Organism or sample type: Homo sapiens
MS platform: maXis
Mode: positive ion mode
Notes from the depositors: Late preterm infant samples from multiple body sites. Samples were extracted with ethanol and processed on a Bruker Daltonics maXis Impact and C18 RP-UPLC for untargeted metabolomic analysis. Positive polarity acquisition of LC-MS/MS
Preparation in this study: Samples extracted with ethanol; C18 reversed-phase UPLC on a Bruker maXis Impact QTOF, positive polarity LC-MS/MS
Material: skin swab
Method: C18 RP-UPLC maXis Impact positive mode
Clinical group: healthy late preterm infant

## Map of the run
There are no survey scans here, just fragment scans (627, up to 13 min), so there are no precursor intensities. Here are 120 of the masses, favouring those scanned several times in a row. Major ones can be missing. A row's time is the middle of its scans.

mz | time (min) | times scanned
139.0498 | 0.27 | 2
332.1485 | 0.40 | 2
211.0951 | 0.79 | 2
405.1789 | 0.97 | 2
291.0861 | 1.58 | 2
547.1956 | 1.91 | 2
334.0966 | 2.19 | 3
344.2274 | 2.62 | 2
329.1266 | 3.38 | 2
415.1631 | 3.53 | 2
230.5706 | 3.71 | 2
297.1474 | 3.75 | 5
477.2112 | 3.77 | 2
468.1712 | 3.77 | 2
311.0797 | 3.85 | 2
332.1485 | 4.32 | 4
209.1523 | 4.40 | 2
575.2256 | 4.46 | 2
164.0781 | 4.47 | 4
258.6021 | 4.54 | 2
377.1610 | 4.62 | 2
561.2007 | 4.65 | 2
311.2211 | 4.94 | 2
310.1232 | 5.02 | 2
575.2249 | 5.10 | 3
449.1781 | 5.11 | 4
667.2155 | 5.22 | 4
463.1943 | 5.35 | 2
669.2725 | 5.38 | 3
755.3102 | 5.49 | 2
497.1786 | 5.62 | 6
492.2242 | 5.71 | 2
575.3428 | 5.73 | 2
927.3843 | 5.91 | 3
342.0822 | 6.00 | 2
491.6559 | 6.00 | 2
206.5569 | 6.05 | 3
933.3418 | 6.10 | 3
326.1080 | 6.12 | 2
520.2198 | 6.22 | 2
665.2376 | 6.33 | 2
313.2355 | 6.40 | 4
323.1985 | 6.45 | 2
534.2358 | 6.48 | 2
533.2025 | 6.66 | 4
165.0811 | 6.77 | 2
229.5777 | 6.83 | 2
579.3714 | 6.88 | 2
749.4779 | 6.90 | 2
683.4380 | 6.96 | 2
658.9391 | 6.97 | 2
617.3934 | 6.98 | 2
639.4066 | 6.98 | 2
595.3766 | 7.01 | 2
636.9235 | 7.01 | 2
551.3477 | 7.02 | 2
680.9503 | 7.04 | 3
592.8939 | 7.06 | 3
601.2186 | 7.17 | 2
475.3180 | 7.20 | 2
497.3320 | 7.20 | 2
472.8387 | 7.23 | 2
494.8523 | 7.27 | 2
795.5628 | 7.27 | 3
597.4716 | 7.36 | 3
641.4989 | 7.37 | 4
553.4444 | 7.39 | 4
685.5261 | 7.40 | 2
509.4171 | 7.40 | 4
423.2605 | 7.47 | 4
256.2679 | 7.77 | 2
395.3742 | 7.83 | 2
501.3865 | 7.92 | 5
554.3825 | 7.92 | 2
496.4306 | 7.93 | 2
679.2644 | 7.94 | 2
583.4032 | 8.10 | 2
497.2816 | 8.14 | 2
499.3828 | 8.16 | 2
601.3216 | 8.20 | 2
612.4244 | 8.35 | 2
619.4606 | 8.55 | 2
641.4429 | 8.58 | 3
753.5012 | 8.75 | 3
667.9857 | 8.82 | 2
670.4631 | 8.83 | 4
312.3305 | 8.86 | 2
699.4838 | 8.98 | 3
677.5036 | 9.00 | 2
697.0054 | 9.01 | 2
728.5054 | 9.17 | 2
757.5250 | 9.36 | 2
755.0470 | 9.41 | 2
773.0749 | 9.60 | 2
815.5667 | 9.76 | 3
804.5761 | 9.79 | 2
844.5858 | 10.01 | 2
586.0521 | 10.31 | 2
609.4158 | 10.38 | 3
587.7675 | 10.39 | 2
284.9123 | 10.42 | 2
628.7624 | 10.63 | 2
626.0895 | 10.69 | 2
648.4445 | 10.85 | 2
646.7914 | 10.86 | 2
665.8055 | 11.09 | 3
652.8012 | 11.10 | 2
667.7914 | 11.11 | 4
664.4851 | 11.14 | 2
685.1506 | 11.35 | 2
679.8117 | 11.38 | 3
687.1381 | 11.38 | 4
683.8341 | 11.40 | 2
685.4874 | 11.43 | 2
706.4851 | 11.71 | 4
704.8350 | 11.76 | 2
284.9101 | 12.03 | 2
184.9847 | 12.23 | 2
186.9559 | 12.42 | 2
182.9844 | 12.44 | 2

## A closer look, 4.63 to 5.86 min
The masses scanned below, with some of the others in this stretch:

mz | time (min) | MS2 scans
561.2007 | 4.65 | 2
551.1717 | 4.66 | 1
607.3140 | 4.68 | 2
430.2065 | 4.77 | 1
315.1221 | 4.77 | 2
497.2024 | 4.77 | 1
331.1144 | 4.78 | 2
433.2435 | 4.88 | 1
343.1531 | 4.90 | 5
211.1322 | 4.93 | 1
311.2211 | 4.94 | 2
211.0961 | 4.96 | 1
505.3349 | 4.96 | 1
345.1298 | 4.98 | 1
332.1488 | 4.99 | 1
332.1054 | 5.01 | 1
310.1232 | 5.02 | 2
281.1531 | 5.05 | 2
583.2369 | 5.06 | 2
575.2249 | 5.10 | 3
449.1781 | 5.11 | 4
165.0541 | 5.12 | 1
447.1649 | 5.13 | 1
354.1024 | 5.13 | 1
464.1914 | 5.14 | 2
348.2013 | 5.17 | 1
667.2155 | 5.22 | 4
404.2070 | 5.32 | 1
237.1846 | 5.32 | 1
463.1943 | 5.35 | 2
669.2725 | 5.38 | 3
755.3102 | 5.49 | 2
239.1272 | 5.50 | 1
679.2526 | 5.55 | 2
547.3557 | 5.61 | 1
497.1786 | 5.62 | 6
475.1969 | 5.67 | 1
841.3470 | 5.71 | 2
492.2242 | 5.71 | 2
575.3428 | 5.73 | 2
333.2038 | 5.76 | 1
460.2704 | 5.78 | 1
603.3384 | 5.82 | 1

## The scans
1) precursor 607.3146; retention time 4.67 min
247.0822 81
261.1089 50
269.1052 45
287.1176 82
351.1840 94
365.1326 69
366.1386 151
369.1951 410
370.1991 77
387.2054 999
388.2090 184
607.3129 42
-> C33H43N4O7+; most likely C33H42N4O7 as [M+H]+. No structure assigned. This scan alone may not settle the call. Estimated probability 0.76.
Peak assignments:
- 261.1089: C10H17N2O6+
- 365.1326: C17H21N2O7+
- 366.1386: C21H20NO5+
- 607.3129: precursor

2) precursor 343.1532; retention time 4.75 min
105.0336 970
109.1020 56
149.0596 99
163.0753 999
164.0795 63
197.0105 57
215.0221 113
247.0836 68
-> [M+H]+ of C20H22O5; best candidate, uncertain: Di(propylene glycol) dibenzoate, CC(COCC(C)OC(=O)c1ccccc1)OC(=O)c1ccccc1. Estimated probability 0.60. Class: Benzene and substituted derivatives.
Structure candidates for C20H22O5 [M+H]+, most likely first:
- Di(propylene glycol) dibenzoate, CC(COCC(C)OC(=O)c1ccccc1)OC(=O)c1ccccc1 0.60
- 2-(2-benzoyloxypropoxy)propyl benzoate, CC(COC(=O)c1ccccc1)OCC(C)OC(=O)c1ccccc1 0.11
- 3-(3-benzoyloxypropoxy)propyl benzoate, O=C(OCCCOCCCOC(=O)c1ccccc1)c1ccccc1 0.10
- 2-(1-benzoyloxypropan-2-yloxy)propyl benzoate, CC(COC(=O)c1ccccc1)OC(C)COC(=O)c1ccccc1 0.09
- other 0.10
Peak assignments:
- 105.0336: C7H5O+
- 109.1020: C8H13+
- 149.0596: C9H9O2+
- 163.0753: C10H11O2+

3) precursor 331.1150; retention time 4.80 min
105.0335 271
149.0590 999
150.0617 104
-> C16H20NaO6+; most likely C16H20O6 as [M+Na]+. No structure assigned. Estimated probability 0.84.
Structure candidates for C16H20O6 [M+Na]+, most likely first:
- 2-[2-(2-prop-2-enoyloxyethoxy)ethoxy]ethyl benzoate, C=CC(=O)OCCOCCOCCOC(=O)c1ccccc1 0.09
- CCOC(=O)CC1(C2(c3ccccc3)OCCO2)OCCO1 0.08
- other 0.83
Peak assignments:
- 105.0335: C7H5O+

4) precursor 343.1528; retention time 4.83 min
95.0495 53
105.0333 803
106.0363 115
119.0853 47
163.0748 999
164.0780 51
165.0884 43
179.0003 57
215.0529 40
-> [M+H]+ of C20H22O5; best candidate, uncertain: Di(propylene glycol) dibenzoate, CC(COCC(C)OC(=O)c1ccccc1)OC(=O)c1ccccc1. Estimated probability 0.60. Class: Benzene and substituted derivatives.
Structure candidates for C20H22O5 [M+H]+, most likely first:
- Di(propylene glycol) dibenzoate, CC(COCC(C)OC(=O)c1ccccc1)OC(=O)c1ccccc1 0.60
- 2-(2-benzoyloxypropoxy)propyl benzoate, CC(COC(=O)c1ccccc1)OCC(C)OC(=O)c1ccccc1 0.11
- 3-(3-benzoyloxypropoxy)propyl benzoate, O=C(OCCCOCCCOC(=O)c1ccccc1)c1ccccc1 0.10
- 2-(1-benzoyloxypropan-2-yloxy)propyl benzoate, CC(COC(=O)c1ccccc1)OC(C)COC(=O)c1ccccc1 0.09
- other 0.10
Peak assignments:
- 95.0495: C6H7O+
- 105.0333: C7H5O+
- 119.0853: C9H11+
- 163.0748: C10H11O2+

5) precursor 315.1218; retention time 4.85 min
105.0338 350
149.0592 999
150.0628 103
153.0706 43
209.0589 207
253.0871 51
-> [M+H]+ of C18H18O5; best candidate, uncertain: Diethylene glycol dibenzoate, O=C(OCCOCCOC(=O)c1ccccc1)c1ccccc1. Estimated probability 0.52. Class: Benzene and substituted derivatives.
Structure candidates for C18H18O5 [M+H]+, most likely first:
- Diethylene glycol dibenzoate, O=C(OCCOCCOC(=O)c1ccccc1)c1ccccc1 0.52
- O=C(OCCOCCO)c1ccc(C(=O)c2ccccc2)cc1 (in silico) 0.08
- other 0.40
Peak assignments:
- 105.0338: C7H5O+
- 149.0592: C9H9O2+
- 153.0706: C12H9+
- 209.0589: C14H9O2+
- 253.0871: C16H13O3+ (loss of C2H6O2)

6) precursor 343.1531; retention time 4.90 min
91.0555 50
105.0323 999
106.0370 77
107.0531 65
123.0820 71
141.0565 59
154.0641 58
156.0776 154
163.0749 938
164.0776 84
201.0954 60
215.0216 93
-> [M+H]+ of C20H22O5; best candidate, uncertain: Di(propylene glycol) dibenzoate, CC(COCC(C)OC(=O)c1ccccc1)OC(=O)c1ccccc1. Estimated probability 0.59. Class: Benzene and substituted derivatives.
Structure candidates for C20H22O5 [M+H]+, most likely first:
- Di(propylene glycol) dibenzoate, CC(COCC(C)OC(=O)c1ccccc1)OC(=O)c1ccccc1 0.59
- 2-(2-benzoyloxypropoxy)propyl benzoate, CC(COC(=O)c1ccccc1)OCC(C)OC(=O)c1ccccc1 0.11
- 3-(3-benzoyloxypropoxy)propyl benzoate, O=C(OCCCOCCCOC(=O)c1ccccc1)c1ccccc1 0.10
- 2-(1-benzoyloxypropan-2-yloxy)propyl benzoate, CC(COC(=O)c1ccccc1)OC(C)COC(=O)c1ccccc1 0.09
- other 0.11
Peak assignments:
- 91.0555: C7H7+
- 105.0323: C7H5O+
- 123.0820: C8H11O+
- 141.0565: C7H9O3+
- 163.0749: C10H11O2+

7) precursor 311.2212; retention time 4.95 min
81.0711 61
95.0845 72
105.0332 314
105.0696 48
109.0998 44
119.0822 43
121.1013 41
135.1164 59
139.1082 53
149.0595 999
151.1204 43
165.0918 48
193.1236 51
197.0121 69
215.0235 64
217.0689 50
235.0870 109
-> The ion is C18H31O4+. This scan alone may not settle the call. Estimated probability 0.93.
Peak assignments:
- 81.0711: C6H9+
- 95.0845: C7H11+
- 105.0332: C7H5O+
- 105.0696: C8H9+
- 109.0998: C8H13+
- 121.1013: C9H13+
- 135.1164: C10H15+
- 149.0595: C9H9O2+
- 165.0918: C10H13O2+
- 193.1236: C12H17O2+

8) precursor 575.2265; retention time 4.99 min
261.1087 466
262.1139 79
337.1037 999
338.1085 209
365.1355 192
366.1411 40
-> Best ion formula, uncertain: C31H36NaO9+. Estimated probability 0.60.
Peak assignments:
- 261.1087: C13H18NaO4+

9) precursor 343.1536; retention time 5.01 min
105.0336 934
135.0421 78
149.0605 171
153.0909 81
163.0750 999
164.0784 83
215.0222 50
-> [M+H]+ of C20H22O5; best candidate, uncertain: Di(propylene glycol) dibenzoate, CC(COCC(C)OC(=O)c1ccccc1)OC(=O)c1ccccc1. Estimated probability 0.60. Class: Benzene and substituted derivatives.
Structure candidates for C20H22O5 [M+H]+, most likely first:
- Di(propylene glycol) dibenzoate, CC(COCC(C)OC(=O)c1ccccc1)OC(=O)c1ccccc1 0.60
- 2-(2-benzoyloxypropoxy)propyl benzoate, CC(COC(=O)c1ccccc1)OCC(C)OC(=O)c1ccccc1 0.11
- 3-(3-benzoyloxypropoxy)propyl benzoate, O=C(OCCCOCCCOC(=O)c1ccccc1)c1ccccc1 0.10
- 2-(1-benzoyloxypropan-2-yloxy)propyl benzoate, CC(COC(=O)c1ccccc1)OC(C)COC(=O)c1ccccc1 0.09
- other 0.10
Peak assignments:
- 105.0336: C7H5O+
- 149.0605: C9H9O2+
- 153.0909: C9H13O2+
- 163.0750: C10H11O2+

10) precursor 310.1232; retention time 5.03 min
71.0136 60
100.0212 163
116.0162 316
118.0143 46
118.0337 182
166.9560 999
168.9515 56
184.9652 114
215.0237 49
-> Best ion formula, uncertain: C12H25NO4PS+. Estimated probability 0.67.
Structure candidates for C12H24NO4PS [M+H]+, most likely first:
- CCCCOP(=O)(OCCCC)SC=CC(=O)NC (in silico) 0.13
- other 0.87
Peak assignments:
- 100.0212: C4H6NS+
- 116.0162: C4H6NOS+
- 118.0337: C4H8NOS+
- 166.9560: C3H4O4PS+

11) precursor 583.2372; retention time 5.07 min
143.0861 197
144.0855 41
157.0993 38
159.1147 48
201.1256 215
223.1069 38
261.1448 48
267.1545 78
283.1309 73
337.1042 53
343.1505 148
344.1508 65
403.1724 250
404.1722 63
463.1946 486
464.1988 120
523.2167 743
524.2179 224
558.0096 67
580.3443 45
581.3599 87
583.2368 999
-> Best ion formula, uncertain: C26H40NaO13+. Estimated probability 0.58.
Peak assignments:
- 143.0861: C11H11+
- 261.1448: C14H22NaO3+
- 267.1545: C13H24NaO4+
- 343.1505: C18H24NaO5+
- 403.1724: C20H28NaO7+
- 523.2167: C24H36NaO11+ (loss of C2H4O2)
- 583.2368: precursor

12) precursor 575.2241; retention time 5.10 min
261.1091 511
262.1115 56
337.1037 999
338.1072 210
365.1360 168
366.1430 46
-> Best ion formula, uncertain: C31H36NaO9+. Estimated probability 0.60.
Peak assignments:
- 261.1091: C13H18NaO4+

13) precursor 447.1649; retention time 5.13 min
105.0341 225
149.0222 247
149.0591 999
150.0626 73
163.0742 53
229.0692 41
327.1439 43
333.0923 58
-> Best ion formula, uncertain: C23H27O9+. Estimated probability 0.90. Class: Benzene and substituted derivatives.
Structure candidates for C23H26O9 [M+H]+, most likely first:
- O=C(OCCOCCOCCOCCOC(=O)c1ccccc1C(=O)O)c1ccccc1 (in silico) 0.13
- O=C(OCCOCCOC(=O)c1ccccc1C(=O)OCCOCCO)c1ccccc1 (in silico) 0.06
- other 0.81
Peak assignments:
- 105.0341: C7H5O+
- 149.0222: C8H5O3+
- 149.0591: C9H9O2+
- 163.0742: C10H11O2+
- 229.0692: C10H13O6+
- 327.1439: C16H23O7+

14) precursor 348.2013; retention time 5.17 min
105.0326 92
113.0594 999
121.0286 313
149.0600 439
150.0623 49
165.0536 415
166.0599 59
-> [M+NH4]+ of C16H26O7, probably Tetraethylene glycol dimethacrylate, C=C(C)C(=O)OCCOCCOCCOCCOC(=O)C(=C)C. Estimated probability 0.76.
Structure candidates for C16H26O7 [M+NH4]+, most likely first:
- Tetraethylene glycol dimethacrylate, C=C(C)C(=O)OCCOCCOCCOCCOC(=O)C(=C)C 0.76
- other 0.24
Peak assignments:
- 105.0326: C7H5O+
- 113.0594: C6H9O2+ (*CCOC(=O)C(=C)C)
- 121.0286: C7H5O2+
- 149.0600: C9H9O2+
- 165.0536: C9H9O3+

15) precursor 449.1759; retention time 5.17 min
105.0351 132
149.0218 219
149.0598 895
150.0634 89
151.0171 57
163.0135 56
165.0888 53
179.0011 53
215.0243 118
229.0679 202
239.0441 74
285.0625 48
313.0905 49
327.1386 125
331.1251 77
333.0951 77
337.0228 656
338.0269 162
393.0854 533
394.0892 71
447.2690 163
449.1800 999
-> Best ion formula, uncertain: C21H30NaO9+. This scan alone may not settle the call.

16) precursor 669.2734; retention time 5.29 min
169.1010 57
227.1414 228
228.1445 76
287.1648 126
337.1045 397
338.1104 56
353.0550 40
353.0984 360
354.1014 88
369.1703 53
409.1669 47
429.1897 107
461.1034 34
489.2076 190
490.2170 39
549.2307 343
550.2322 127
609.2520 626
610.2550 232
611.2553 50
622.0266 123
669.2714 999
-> Best ion formula, uncertain: C30H46NaO15+. Estimated probability 0.69.
Peak assignments:
- 369.1703: C20H26NaO5+
- 429.1897: C22H30NaO7+
- 489.2076: C24H34NaO9+
- 609.2520: C28H42NaO13+ (loss of C2H4O2)
- 669.2714: precursor

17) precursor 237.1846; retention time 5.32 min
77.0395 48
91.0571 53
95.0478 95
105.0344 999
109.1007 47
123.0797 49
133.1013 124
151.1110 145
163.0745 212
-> C15H25O2+; most likely C15H24O2 as [M+H]+. No structure assigned. This scan alone may not settle the call. Estimated probability 0.87.
Peak assignments:
- 77.0395: C6H5+
- 95.0478: C6H7O+
- 105.0344: C7H5O+
- 109.1007: C8H13+
- 123.0797: C8H11O+
- 133.1013: C10H13+
- 151.1110: C10H15O+ (loss of C5H10O)

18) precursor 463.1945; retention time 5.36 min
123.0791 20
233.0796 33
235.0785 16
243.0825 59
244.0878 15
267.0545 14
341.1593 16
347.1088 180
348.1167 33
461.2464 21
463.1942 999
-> Best ion formula, uncertain: C22H32NaO9+. Estimated probability 0.80.
Peak assignments:
- 347.1088: C16H20NaO7+
- 463.1942: precursor

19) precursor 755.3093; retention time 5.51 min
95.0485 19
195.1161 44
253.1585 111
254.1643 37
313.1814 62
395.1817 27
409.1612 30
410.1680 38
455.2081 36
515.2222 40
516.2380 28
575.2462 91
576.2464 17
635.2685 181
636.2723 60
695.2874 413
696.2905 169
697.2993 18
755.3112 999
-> Best ion formula, uncertain: C34H52NaO17+. Estimated probability 0.67.
Peak assignments:
- 515.2222: C26H36NaO9+
- 575.2462: C28H40NaO11+
- 695.2874: C32H48NaO15+ (loss of C2H4O2)
- 697.2993: C32H50NaO15+ (loss of C2H2O2)
- 755.3112: precursor

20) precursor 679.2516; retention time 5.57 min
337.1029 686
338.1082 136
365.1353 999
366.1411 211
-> Formula candidates: C40H39O10+, score 0.12.

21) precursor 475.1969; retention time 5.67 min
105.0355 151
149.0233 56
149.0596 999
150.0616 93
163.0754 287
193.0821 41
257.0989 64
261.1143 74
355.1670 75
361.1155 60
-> C25H31O9+; most likely C25H30O9 as [M+H]+. No structure assigned. Estimated probability 0.86. Class: Benzene and substituted derivatives. This ion alone may not settle the call.
Peak assignments:
- 105.0355: C7H5O+
- 149.0233: C8H5O3+
- 149.0596: C9H9O2+
- 163.0754: C10H11O2+
- 257.0989: C19H13O+
- 261.1143: C15H17O4+

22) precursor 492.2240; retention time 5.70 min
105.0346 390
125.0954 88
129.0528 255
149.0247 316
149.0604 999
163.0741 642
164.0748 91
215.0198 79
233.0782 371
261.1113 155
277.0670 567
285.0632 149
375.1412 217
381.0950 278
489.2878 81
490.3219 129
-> Appears at about the same time as scan 21, and the two masses fit one molecule, C25H30O9, as [M+H]+ there and [M+NH4]+ here. So this ion is probably C25H34NO9+.
Peak assignments:
- 105.0346: C7H5O+
- 125.0954: C8H13O+
- 149.0247: C8H5O3+
- 149.0604: C9H9O2+
- 163.0741: C10H11O2+
- 215.0198: C8H7O7+
- 261.1113: C15H17O4+
- 375.1412: C20H23O7+

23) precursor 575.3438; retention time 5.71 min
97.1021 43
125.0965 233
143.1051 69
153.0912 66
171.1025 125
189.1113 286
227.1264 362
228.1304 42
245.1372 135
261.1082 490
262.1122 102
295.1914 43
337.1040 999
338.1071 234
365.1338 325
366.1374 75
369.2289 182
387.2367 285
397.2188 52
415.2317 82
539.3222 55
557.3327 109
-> Best ion formula, uncertain: C29H51O11+. Some main peaks are unassigned, so the spectrum may be mixed.

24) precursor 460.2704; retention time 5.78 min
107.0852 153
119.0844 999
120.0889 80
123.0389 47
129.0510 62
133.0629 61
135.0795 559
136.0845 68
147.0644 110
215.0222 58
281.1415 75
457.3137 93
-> Best ion formula, uncertain: C26H38NO6+. This scan alone may not settle the call. Estimated probability 0.81.
Peak assignments:
- 107.0852: C8H11+
- 119.0844: C9H11+
- 135.0795: C9H11O+
- 147.0644: C6H11O4+

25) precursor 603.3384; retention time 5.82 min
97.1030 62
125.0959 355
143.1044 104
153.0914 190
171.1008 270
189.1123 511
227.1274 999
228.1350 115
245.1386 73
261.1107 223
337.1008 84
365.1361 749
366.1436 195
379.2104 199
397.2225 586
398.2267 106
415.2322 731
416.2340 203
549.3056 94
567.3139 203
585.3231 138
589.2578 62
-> Best ion formula, uncertain: C30H51O12+.
Peak assignments:
- 97.1030: C7H13+
- 125.0959: C8H13O+
- 153.0914: C9H13O2+
- 171.1008: C9H15O3+
- 189.1123: C9H17O4+
- 227.1274: C12H19O4+
- 245.1386: C12H21O5+
- 261.1107: C15H17O4+
- 379.2104: C21H31O6+
- 397.2225: C21H33O7+
- 415.2322: C21H35O8+
- 549.3056: C30H45O9+ (loss of 3 H2O)
- 567.3139: C30H47O10+ (loss of 2 H2O)
- 585.3231: C30H49O11+ (loss of H2O)

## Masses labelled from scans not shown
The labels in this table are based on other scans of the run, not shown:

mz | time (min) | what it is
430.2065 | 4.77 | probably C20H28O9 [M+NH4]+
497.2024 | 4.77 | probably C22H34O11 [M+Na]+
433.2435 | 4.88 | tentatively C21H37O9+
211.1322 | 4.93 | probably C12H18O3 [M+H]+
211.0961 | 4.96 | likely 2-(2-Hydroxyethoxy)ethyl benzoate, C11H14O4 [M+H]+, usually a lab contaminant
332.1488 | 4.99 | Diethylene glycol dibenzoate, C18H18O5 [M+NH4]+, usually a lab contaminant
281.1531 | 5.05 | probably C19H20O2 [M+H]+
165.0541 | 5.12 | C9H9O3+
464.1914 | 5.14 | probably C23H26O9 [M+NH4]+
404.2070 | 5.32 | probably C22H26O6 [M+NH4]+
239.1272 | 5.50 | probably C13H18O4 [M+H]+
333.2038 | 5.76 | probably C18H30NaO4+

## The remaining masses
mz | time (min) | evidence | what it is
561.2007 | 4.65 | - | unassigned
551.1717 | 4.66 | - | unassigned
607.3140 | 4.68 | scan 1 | probably C33H42N4O7 [M+H]+
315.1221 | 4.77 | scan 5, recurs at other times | tentatively Diethylene glycol dibenzoate, C18H18O5 [M+H]+, usually a lab contaminant (perhaps background, or a peak's tail)
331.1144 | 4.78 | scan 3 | probably C16H20O6 [M+Na]+
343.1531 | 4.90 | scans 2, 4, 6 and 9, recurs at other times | tentatively Di(propylene glycol) dibenzoate, C20H22O5 [M+H]+, usually a lab contaminant (perhaps background, or a peak's tail)
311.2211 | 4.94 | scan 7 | probably C18H31O4+
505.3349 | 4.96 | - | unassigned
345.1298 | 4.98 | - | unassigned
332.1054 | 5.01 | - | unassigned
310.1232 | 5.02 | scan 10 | tentatively C12H25NO4PS+
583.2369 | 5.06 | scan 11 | tentatively C26H40NaO13+
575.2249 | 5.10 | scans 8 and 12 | tentatively C31H36NaO9+
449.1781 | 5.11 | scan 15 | tentatively C21H30NaO9+
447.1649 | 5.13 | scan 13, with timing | probably [M+H]+ of the molecule that gives 464.1914 (C23H26O9)
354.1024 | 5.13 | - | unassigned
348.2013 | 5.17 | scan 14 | likely Tetraethylene glycol dimethacrylate, C16H26O7 [M+NH4]+, usually a lab contaminant
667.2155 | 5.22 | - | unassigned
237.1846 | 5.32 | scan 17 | probably C15H24O2 [M+H]+
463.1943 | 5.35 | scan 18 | tentatively C22H32NaO9+
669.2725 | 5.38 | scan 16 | tentatively C30H46NaO15+
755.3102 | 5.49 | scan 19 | tentatively C34H52NaO17+
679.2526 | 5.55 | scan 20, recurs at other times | unassigned (perhaps background, or a peak's tail)
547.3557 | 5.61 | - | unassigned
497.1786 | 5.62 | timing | probably [M+Na]+ of the molecule that gives 475.1969 (C25H30O9)
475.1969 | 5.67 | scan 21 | probably C25H30O9 [M+H]+
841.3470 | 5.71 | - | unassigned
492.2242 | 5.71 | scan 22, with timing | probably [M+NH4]+ of the molecule that gives 475.1969 (C25H30O9)
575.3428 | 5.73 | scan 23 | tentatively C29H51O11+ (the spectrum may be mixed)
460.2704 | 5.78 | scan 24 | tentatively C26H38NO6+
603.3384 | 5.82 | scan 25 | tentatively C30H51O12+

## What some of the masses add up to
- At 5.14 min, 2 masses probably come from one molecule, C23H26O9: 464.1914 [M+NH4]+ and 447.1649 [M+H]+.
- At 5.67 min, 3 masses probably come from one molecule, C25H30O9: 475.1969 [M+H]+, 497.1786 [M+Na]+ and 492.2242 [M+NH4]+.